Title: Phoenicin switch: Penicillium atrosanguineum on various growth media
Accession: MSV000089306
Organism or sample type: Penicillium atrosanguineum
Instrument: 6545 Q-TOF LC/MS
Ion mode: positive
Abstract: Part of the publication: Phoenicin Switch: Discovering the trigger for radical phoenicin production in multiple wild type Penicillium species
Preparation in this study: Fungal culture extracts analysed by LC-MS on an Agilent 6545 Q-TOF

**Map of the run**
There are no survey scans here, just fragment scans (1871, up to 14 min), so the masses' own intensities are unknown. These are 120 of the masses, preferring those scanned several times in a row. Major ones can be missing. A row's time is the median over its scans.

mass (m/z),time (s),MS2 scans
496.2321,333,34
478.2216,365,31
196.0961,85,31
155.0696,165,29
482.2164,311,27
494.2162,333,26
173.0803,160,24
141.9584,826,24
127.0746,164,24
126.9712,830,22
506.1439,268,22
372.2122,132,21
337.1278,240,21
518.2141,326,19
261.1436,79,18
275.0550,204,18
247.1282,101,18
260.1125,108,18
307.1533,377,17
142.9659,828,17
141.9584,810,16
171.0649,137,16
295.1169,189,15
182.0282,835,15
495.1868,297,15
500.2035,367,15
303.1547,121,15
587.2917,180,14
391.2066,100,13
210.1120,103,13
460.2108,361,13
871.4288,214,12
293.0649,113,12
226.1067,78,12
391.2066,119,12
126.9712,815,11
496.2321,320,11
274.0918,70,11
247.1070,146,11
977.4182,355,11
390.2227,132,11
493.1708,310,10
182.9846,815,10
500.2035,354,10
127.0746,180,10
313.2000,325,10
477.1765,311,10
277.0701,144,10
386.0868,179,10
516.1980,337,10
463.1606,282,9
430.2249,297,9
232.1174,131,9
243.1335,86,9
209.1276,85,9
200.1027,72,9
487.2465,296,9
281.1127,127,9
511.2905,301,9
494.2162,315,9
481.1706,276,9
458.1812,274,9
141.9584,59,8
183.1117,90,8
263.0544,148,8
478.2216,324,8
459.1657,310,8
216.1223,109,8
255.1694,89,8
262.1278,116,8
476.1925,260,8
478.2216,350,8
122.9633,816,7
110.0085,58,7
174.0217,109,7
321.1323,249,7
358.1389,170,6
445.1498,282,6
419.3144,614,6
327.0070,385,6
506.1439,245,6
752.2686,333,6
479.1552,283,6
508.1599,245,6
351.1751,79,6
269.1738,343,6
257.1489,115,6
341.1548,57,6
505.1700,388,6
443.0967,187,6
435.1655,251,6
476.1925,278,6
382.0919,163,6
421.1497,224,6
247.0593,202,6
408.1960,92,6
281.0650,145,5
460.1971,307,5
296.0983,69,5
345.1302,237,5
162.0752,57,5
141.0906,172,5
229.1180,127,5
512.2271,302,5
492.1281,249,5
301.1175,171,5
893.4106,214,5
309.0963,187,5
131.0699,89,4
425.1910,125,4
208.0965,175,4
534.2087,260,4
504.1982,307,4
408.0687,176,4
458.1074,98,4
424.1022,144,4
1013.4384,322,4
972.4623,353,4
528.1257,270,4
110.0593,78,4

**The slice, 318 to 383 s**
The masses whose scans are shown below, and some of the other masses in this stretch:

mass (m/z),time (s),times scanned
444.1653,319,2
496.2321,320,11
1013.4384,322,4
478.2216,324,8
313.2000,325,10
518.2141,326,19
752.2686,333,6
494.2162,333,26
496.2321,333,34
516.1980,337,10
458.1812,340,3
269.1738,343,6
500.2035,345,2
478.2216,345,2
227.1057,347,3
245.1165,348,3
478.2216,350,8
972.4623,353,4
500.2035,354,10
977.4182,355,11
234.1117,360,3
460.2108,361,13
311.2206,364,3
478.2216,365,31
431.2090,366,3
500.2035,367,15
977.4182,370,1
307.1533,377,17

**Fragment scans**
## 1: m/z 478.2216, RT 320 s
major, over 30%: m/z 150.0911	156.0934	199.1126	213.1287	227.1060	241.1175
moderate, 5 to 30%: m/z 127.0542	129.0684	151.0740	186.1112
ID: Tentative composition C28H32NO6+. This scan alone may not settle the call.
Fragment ions: m/z 227.1060 C15H15O2+; m/z 199.1126 C14H15O+; m/z 186.1112 C9H16NO3+; m/z 156.0934 C12H12+•; m/z 151.0740 C9H11O2+; m/z 150.0911 C9H12NO+; m/z 127.0542 C10H7+

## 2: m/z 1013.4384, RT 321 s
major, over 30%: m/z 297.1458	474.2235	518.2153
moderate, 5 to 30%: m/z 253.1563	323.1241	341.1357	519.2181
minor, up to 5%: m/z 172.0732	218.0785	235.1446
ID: Tentative composition C56H66N2NaO14+.
Fragment ions: m/z 253.1563 C16H22NaO+; m/z 172.0732 C9H11NNaO+

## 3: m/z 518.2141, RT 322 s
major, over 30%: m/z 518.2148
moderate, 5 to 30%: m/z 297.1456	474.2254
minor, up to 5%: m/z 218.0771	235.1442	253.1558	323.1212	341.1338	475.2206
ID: Ion C28H33NNaO7+, likely [M+Na]+ of C28H33NO7; structure open.
Fragment ions: m/z 518.2148 C28H33NNaO7+ (precursor); m/z 474.2254 C27H33NNaO5+; m/z 341.1338 C18H22NaO5+; m/z 297.1456 C17H22NaO3+; m/z 253.1558 C16H22NaO+; m/z 218.0771 C10H13NNaO3+

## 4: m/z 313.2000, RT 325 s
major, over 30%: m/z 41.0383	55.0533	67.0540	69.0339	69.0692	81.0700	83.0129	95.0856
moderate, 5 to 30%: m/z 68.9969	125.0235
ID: Ion C17H29O5+, likely [M+H]+ of C17H28O5; structure open.
Fragment ions: m/z 125.0235 C6H5O3+; m/z 95.0856 C7H11+; m/z 83.0129 C4H3O2+; m/z 81.0700 C6H9+; m/z 69.0692 C5H9+; m/z 69.0339 C4H5O+; m/z 68.9969 C3HO2+; m/z 67.0540 C5H7+; m/z 55.0533 C4H7+; m/z 41.0383 C3H5+

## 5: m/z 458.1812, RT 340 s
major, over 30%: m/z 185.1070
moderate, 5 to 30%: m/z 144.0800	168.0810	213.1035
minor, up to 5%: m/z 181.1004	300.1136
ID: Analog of BRD-K35234321-001-01-9 (CC1C(=O)N2c3ccccc3C3(O)CC4C(=O)NC(C)(c5nc6ccccc6c(=O)n54)N1C23); mass difference +14.0157, +CH2. Likely C25H23N5O4, observed as [M+H]+. Suggests one more CH2 (methylated form or homolog). The formula is firmer than the structure.
Fragment ions: m/z 185.1070 C12H13N2+; m/z 168.0810 C12H10N+; m/z 144.0800 C10H10N+

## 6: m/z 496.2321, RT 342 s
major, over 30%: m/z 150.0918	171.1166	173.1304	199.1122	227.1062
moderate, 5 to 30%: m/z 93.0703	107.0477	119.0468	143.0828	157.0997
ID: Composition C28H34NO7+; not identified further.
Fragment ions: m/z 227.1062 C15H15O2+; m/z 199.1122 C14H15O+; m/z 171.1166 C13H15+; m/z 157.0997 C12H13+; m/z 150.0918 C9H12NO+; m/z 93.0703 C7H9+

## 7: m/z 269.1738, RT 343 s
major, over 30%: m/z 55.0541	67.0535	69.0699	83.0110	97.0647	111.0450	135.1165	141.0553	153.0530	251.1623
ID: Ion C15H25O4+, likely [M+H]+ of C15H24O4; structure open.
Structure candidates for C15H24O4 [M+H]+, most likely first: CCCCCCCC(O)Cc1cc(O)c(C)c(=O)o1 (in silico), p=0.14; 4-hydroxy-6-(7-hydroxy-7-methyloctyl)-3-methylpyran-2-one, Cc1c(O)cc(CCCCCCC(C)(C)O)oc1=O, p=0.12; something else, p=0.74
Fragment ions: m/z 251.1623 C15H23O3+; m/z 141.0553 C7H9O3+; m/z 135.1165 C10H15+; m/z 97.0647 C6H9O+; m/z 69.0699 C5H9+; m/z 67.0535 C5H7+; m/z 55.0541 C4H7+

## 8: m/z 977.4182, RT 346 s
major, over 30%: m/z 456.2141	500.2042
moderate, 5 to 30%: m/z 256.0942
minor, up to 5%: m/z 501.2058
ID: Tentative composition C56H62N2NaO12+.
Fragment ions: m/z 256.0942 C13H15NNaO3+

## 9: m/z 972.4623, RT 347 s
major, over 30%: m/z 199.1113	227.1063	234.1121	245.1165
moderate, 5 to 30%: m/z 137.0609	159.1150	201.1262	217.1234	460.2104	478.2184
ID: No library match. Formula: undetermined.

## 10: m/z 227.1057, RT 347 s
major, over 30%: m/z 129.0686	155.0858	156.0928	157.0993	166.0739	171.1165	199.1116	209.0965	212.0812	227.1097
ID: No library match. Candidate ion formulas, none certain: C15H15O2+, score 0.95. If C15H15O2+: peaks explained: 209.0965 C15H13O+, 199.1116 C14H15O+, 171.1165 C13H15+, 155.0858 C12H11+, 129.0686 C10H9+. Mass differences fit CO to 199.1116.

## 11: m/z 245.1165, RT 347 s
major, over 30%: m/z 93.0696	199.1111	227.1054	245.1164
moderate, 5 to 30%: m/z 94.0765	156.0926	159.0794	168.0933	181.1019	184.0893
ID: Composition C15H17O3+; not identified further.
Fragment ions: m/z 245.1164 C15H17O3+ (precursor); m/z 227.1054 C15H15O2+; m/z 199.1111 C14H15O+; m/z 181.1019 C14H13+; m/z 168.0933 C13H12+•; m/z 159.0794 C11H11O+; m/z 156.0926 C12H12+•; m/z 93.0696 C7H9+

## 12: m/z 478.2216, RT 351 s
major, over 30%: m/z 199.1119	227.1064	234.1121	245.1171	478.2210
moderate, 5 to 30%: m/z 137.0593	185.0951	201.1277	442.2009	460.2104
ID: Composition C28H32NO6+; not identified further.
Fragment ions: m/z 478.2210 C28H32NO6+ (precursor); m/z 460.2104 C28H30NO5+; m/z 442.2009 C28H28NO4+; m/z 245.1171 C15H17O3+; m/z 234.1121 C13H16NO3+; m/z 227.1064 C15H15O2+; m/z 201.1277 C14H17O+; m/z 199.1119 C14H15O+; m/z 185.0951 C13H13O+; m/z 137.0593 C8H9O2+

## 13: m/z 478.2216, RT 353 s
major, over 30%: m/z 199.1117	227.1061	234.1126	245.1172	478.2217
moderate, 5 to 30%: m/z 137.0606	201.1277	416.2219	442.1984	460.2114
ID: Composition C28H32NO6+; not identified further.
Fragment ions: m/z 478.2217 C28H32NO6+ (precursor); m/z 460.2114 C28H30NO5+; m/z 442.1984 C28H28NO4+; m/z 416.2219 C27H30NO3+; m/z 245.1172 C15H17O3+; m/z 234.1126 C13H16NO3+; m/z 227.1061 C15H15O2+; m/z 201.1277 C14H17O+; m/z 199.1117 C14H15O+

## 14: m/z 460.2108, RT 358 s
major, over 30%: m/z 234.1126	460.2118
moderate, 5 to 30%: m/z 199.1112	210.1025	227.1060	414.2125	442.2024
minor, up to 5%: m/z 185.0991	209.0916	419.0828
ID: Composition C28H30NO5+; not identified further.
Fragment ions: m/z 460.2118 C28H30NO5+ (precursor); m/z 442.2024 C28H28NO4+; m/z 234.1126 C13H16NO3+; m/z 227.1060 C15H15O2+; m/z 210.1025 C15H14O+•; m/z 199.1112 C14H15O+

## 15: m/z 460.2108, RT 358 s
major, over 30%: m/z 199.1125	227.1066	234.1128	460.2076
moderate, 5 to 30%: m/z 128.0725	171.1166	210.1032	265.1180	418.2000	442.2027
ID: Composition C28H30NO5+; not identified further.
Fragment ions: m/z 460.2076 C28H30NO5+ (precursor); m/z 442.2027 C28H28NO4+; m/z 418.2000 C26H28NO4+; m/z 234.1128 C13H16NO3+; m/z 227.1066 C15H15O2+; m/z 210.1032 C15H14O+•; m/z 199.1125 C14H15O+; m/z 171.1166 C13H15+

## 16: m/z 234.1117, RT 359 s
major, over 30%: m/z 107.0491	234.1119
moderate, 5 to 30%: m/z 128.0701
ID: Composition C13H16NO3+; not identified further.
Fragment ions: m/z 234.1119 C13H16NO3+ (precursor); m/z 128.0701 C6H10NO2+; m/z 107.0491 C7H7O+

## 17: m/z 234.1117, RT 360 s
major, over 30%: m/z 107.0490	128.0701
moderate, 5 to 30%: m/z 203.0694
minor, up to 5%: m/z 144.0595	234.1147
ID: Composition C13H16NO3+; not identified further.
Fragment ions: m/z 234.1147 C13H16NO3+ (precursor); m/z 203.0694 C12H11O3+; m/z 128.0701 C6H10NO2+; m/z 107.0490 C7H7O+

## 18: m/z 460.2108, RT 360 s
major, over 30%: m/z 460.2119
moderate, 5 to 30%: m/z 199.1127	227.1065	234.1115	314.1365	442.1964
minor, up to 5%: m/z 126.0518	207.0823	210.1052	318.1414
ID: Composition C28H30NO5+; not identified further.
Fragment ions: m/z 460.2119 C28H30NO5+ (precursor); m/z 318.1414 C25H18+•; m/z 314.1365 C18H20NO4+; m/z 234.1115 C13H16NO3+; m/z 227.1065 C15H15O2+

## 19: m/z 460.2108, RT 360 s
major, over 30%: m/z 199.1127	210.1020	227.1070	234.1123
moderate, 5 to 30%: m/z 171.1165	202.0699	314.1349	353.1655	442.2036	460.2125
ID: Composition C28H30NO5+; not identified further.
Fragment ions: m/z 460.2125 C28H30NO5+ (precursor); m/z 234.1123 C13H16NO3+; m/z 227.1070 C15H15O2+; m/z 210.1020 C15H14O+•; m/z 202.0699 C8H12NO5+; m/z 171.1165 C13H15+

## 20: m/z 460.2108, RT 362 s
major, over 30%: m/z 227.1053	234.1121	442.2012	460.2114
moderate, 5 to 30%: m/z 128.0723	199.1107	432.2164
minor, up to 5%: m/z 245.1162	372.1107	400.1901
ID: Composition C28H30NO5+; not identified further.
Fragment ions: m/z 460.2114 C28H30NO5+ (precursor); m/z 442.2012 C28H28NO4+; m/z 432.2164 C27H30NO4+; m/z 400.1901 C26H26NO3+; m/z 245.1162 C15H17O3+; m/z 234.1121 C13H16NO3+; m/z 227.1053 C15H15O2+; m/z 199.1107 C14H15O+

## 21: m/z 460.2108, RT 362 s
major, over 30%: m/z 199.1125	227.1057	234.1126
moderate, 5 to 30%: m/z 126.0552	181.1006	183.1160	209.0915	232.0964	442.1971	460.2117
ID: Composition C28H30NO5+; not identified further.
Fragment ions: m/z 460.2117 C28H30NO5+ (precursor); m/z 234.1126 C13H16NO3+; m/z 232.0964 C13H14NO3+; m/z 227.1057 C15H15O2+; m/z 199.1125 C14H15O+; m/z 183.1160 C14H15+; m/z 181.1006 C14H13+; m/z 126.0552 C6H8NO2+

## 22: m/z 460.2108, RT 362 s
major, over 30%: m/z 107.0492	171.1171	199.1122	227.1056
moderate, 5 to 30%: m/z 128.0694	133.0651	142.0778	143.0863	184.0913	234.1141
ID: Composition C28H30NO5+; not identified further. This scan alone may not settle the call.
Fragment ions: m/z 227.1056 C15H15O2+; m/z 199.1122 C14H15O+; m/z 171.1171 C13H15+; m/z 142.0778 C11H10+•; m/z 133.0651 C9H9O+; m/z 128.0694 C6H10NO2+; m/z 107.0492 C7H7O+

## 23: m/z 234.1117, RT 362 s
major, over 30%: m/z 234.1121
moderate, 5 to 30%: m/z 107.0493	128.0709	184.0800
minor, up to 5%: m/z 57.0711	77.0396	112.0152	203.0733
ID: Composition C13H16NO3+; not identified further.
Fragment ions: m/z 234.1121 C13H16NO3+ (precursor); m/z 128.0709 C6H10NO2+; m/z 107.0493 C7H7O+

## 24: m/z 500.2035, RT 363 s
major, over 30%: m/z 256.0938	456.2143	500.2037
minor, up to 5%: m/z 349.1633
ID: Tentative composition C28H31NNaO6+. Another ion of the same compound would help confirm this.
Fragment ions: m/z 500.2037 C28H31NNaO6+ (precursor); m/z 456.2143 C27H31NNaO4+; m/z 256.0938 C13H15NNaO3+

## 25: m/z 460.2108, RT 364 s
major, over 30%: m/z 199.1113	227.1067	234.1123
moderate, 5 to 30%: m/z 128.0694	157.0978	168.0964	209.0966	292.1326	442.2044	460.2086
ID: Composition C28H30NO5+; not identified further.
Fragment ions: m/z 460.2086 C28H30NO5+ (precursor); m/z 292.1326 C19H18NO2+; m/z 234.1123 C13H16NO3+; m/z 227.1067 C15H15O2+; m/z 209.0966 C15H13O+; m/z 199.1113 C14H15O+; m/z 128.0694 C6H10NO2+

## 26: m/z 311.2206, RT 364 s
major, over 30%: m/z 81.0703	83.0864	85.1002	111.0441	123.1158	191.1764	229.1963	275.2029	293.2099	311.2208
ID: Composition C18H31O4+; not identified further.

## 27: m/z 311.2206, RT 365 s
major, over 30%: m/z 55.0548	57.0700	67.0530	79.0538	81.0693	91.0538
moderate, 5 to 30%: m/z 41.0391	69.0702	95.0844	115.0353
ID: Composition C18H31O4+; not identified further.
Structure candidates for C18H30O4 [M+H]+, most likely first: Sterebin A, CC(=O)C=CC1C(C)(O)C(O)C(O)C2C(C)(C)CCCC21C, p=0.23; something else, p=0.77
Fragment ions: m/z 95.0844 C7H11+; m/z 91.0538 C7H7+; m/z 81.0693 C6H9+; m/z 79.0538 C6H7+; m/z 69.0702 C5H9+; m/z 67.0530 C5H7+; m/z 57.0700 C4H9+; m/z 55.0548 C4H7+; m/z 41.0391 C3H5+

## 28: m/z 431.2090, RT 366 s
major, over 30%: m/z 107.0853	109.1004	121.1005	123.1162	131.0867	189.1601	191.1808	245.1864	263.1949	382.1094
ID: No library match. Formula: undetermined. By mass alone: 123.1162 C9H15+, 121.1005 C9H13+, 109.1004 C8H13+, 107.0853 C8H11+.

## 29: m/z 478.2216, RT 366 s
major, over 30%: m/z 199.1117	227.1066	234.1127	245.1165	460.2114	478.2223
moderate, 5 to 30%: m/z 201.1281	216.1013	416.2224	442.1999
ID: Composition C28H32NO6+; not identified further.
Fragment ions: m/z 478.2223 C28H32NO6+ (precursor); m/z 460.2114 C28H30NO5+; m/z 442.1999 C28H28NO4+; m/z 416.2224 C27H30NO3+; m/z 245.1165 C15H17O3+; m/z 234.1127 C13H16NO3+; m/z 227.1066 C15H15O2+; m/z 216.1013 C13H14NO2+; m/z 201.1281 C14H17O+; m/z 199.1117 C14H15O+

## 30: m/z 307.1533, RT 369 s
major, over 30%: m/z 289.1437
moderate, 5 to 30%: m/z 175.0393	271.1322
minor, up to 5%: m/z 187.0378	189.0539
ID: Ion C17H23O5+, likely [M+H]+ of C17H22O5; structure open.
Fragment ions: m/z 289.1437 C17H21O4+; m/z 271.1322 C17H19O3+; m/z 189.0539 C11H9O3+; m/z 175.0393 C10H7O3+

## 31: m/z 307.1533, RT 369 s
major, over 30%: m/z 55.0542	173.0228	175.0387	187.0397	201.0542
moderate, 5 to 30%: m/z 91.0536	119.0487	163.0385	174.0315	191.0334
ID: Ion C17H23O5+, likely [M+H]+ of C17H22O5; structure open.
Structure candidates for C17H22O5 [M+H]+, most likely first: CCCCCCCC1CC2=CC(=O)C(C(=O)O)=C(O)C2=CO1, p=0.15; something else, p=0.85
Fragment ions: m/z 191.0334 C10H7O4+; m/z 175.0387 C10H7O3+; m/z 174.0315 C10H6O3+•; m/z 163.0385 C9H7O3+; m/z 119.0487 C8H7O+; m/z 91.0536 C7H7+; m/z 55.0542 C4H7+

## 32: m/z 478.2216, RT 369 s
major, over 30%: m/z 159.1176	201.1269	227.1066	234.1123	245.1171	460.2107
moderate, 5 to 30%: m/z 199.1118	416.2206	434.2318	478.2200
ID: Composition C28H32NO6+; not identified further.
Fragment ions: m/z 478.2200 C28H32NO6+ (precursor); m/z 460.2107 C28H30NO5+; m/z 434.2318 C27H32NO4+; m/z 416.2206 C27H30NO3+; m/z 245.1171 C15H17O3+; m/z 234.1123 C13H16NO3+; m/z 227.1066 C15H15O2+; m/z 201.1269 C14H17O+; m/z 199.1118 C14H15O+

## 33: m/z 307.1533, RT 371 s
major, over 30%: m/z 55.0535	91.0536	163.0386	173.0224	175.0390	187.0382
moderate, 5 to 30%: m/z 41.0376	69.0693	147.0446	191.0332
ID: Ion C17H23O5+, likely [M+H]+ of C17H22O5; structure open.
Structure candidates for C17H22O5 [M+H]+, most likely first: CCCCCCCC1CC2=CC(=O)C(C(=O)O)=C(O)C2=CO1, p=0.15; something else, p=0.85
Fragment ions: m/z 191.0332 C10H7O4+; m/z 175.0390 C10H7O3+; m/z 163.0386 C9H7O3+; m/z 147.0446 C9H7O2+; m/z 91.0536 C7H7+; m/z 69.0693 C5H9+; m/z 55.0535 C4H7+; m/z 41.0376 C3H5+

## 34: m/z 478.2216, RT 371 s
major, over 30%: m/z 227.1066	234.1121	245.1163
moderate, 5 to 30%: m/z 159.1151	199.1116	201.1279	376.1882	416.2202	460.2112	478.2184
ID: Ion C28H32NO6+, likely [M+H]+ of C28H31NO6; structure open.
Fragment ions: m/z 478.2184 C28H32NO6+ (precursor); m/z 460.2112 C28H30NO5+; m/z 416.2202 C27H30NO3+; m/z 376.1882 C24H26NO3+; m/z 245.1163 C15H17O3+; m/z 234.1121 C13H16NO3+; m/z 227.1066 C15H15O2+; m/z 201.1279 C14H17O+; m/z 199.1116 C14H15O+

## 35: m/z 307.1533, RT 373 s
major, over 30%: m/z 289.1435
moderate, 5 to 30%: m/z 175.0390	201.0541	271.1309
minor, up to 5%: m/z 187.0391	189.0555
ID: Ion C17H23O5+, likely [M+H]+ of C17H22O5; structure open.
Fragment ions: m/z 289.1435 C17H21O4+; m/z 271.1309 C17H19O3+; m/z 175.0390 C10H7O3+

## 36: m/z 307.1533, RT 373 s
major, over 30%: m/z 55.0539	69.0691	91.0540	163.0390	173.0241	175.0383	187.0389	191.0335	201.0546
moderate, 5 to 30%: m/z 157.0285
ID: Ion C17H23O5+, likely [M+H]+ of C17H22O5; structure open.
Structure candidates for C17H22O5 [M+H]+, most likely first: CCCCCCCC1CC2=CC(=O)C(C(=O)O)=C(O)C2=CO1, p=0.15; something else, p=0.85
Fragment ions: m/z 191.0335 C10H7O4+; m/z 175.0383 C10H7O3+; m/z 163.0390 C9H7O3+; m/z 91.0540 C7H7+; m/z 69.0691 C5H9+; m/z 55.0539 C4H7+

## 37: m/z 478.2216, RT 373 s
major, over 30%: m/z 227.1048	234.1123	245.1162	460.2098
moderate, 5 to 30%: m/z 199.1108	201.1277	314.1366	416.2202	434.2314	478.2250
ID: Composition C28H32NO6+; not identified further.
Fragment ions: m/z 478.2250 C28H32NO6+ (precursor); m/z 460.2098 C28H30NO5+; m/z 434.2314 C27H32NO4+; m/z 416.2202 C27H30NO3+; m/z 314.1366 C18H20NO4+; m/z 245.1162 C15H17O3+; m/z 234.1123 C13H16NO3+; m/z 227.1048 C15H15O2+; m/z 201.1277 C14H17O+; m/z 199.1108 C14H15O+

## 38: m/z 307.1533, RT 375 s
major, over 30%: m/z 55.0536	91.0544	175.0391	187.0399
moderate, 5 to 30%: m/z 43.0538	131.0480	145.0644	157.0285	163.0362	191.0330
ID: Ion C17H23O5+, likely [M+H]+ of C17H22O5; structure open.
Structure candidates for C17H22O5 [M+H]+, most likely first: CCCCCCCC1CC2=CC(=O)C(C(=O)O)=C(O)C2=CO1, p=0.15; something else, p=0.85
Fragment ions: m/z 191.0330 C10H7O4+; m/z 175.0391 C10H7O3+; m/z 145.0644 C10H9O+; m/z 131.0480 C9H7O+; m/z 91.0544 C7H7+; m/z 55.0536 C4H7+; m/z 43.0538 C3H7+

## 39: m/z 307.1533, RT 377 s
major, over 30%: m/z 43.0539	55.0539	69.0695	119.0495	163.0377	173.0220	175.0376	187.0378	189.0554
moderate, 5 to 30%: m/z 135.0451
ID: Ion C17H23O5+, likely [M+H]+ of C17H22O5; structure open.
Structure candidates for C17H22O5 [M+H]+, most likely first: CCCCCCCC1CC2=CC(=O)C(C(=O)O)=C(O)C2=CO1, p=0.15; something else, p=0.85
Fragment ions: m/z 189.0554 C11H9O3+; m/z 175.0376 C10H7O3+; m/z 163.0377 C9H7O3+; m/z 119.0495 C8H7O+; m/z 69.0695 C5H9+; m/z 55.0539 C4H7+; m/z 43.0539 C3H7+

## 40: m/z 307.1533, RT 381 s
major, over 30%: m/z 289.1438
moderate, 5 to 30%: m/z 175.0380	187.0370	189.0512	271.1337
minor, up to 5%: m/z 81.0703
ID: Ion C17H23O5+, likely [M+H]+ of C17H22O5; structure open.
Fragment ions: m/z 289.1438 C17H21O4+; m/z 271.1337 C17H19O3+; m/z 175.0380 C10H7O3+

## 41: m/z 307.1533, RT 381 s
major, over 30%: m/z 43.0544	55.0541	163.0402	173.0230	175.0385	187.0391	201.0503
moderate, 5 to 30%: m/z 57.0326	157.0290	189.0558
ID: Composition C17H23O5+; not identified further.
Structure candidates for C17H22O5 [M+H]+, most likely first: CCOC(C)(C)C(O)Cc1c(OC)ccc2ccc(=O)oc12, p=0.15; something else, p=0.85
Fragment ions: m/z 175.0385 C10H7O3+; m/z 57.0326 C3H5O+; m/z 55.0541 C4H7+; m/z 43.0544 C3H7+

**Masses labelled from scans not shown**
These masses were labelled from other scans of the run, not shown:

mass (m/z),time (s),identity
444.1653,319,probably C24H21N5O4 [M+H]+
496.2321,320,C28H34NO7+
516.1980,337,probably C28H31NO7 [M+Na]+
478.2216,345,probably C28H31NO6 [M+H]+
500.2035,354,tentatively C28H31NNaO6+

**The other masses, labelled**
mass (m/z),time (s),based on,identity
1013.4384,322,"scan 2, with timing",probably [2M+Na]+ of the molecule that gives 518.2141 (C28H33NO7)
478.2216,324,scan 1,tentatively C28H32NO6+
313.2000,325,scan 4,probably C17H28O5 [M+H]+
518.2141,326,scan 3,probably C28H33NO7 [M+Na]+
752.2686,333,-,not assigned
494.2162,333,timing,probably [M+H]+ of the molecule that gives 516.1980 (C28H31NO7)
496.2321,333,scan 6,C28H34NO7+
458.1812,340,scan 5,probably C25H23N5O4 [M+H]+
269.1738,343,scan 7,probably C15H24O4 [M+H]+
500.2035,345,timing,probably [M+Na]+ of the molecule that gives 478.2216 (C28H31NO6)
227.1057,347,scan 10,not assigned
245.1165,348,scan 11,C15H17O3+
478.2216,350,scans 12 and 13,C28H32NO6+
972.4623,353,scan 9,not assigned
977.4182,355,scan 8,tentatively C56H62N2NaO12+
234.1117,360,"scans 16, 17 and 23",C13H16NO3+
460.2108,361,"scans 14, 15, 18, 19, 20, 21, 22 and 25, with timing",probably [M+H-H2O]+ of the molecule that gives 478.2216 (C28H31NO6)
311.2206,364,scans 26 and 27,probably C18H31O4+
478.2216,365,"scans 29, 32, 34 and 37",probably C28H31NO6 [M+H]+
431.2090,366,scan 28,not assigned
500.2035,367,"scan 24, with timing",probably [M+Na]+ of the molecule that gives 478.2216 (C28H31NO6)
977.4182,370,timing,probably [2M+Na]+ of the molecule that gives 478.2216 (C28H31NO6)
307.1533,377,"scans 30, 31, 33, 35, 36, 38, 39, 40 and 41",probably C17H22O5 [M+H]+

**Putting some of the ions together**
- At 326 s, 2 masses probably come from one molecule, C28H33NO7: 518.2141 [M+Na]+ and 1013.4384 [2M+Na]+.
- At 337 s, 2 masses probably come from one molecule, C28H31NO7: 516.1980 [M+Na]+ and 494.2162 [M+H]+.
- At 345 s, 2 masses probably come from one molecule, C28H31NO6: 478.2216 [M+H]+ and 500.2035 [M+Na]+.
- At 365 s, 4 masses probably come from one molecule, C28H31NO6: 478.2216 [M+H]+, 500.2035 [M+Na]+, 460.2108 [M+H-H2O]+ and 977.4182 [2M+Na]+.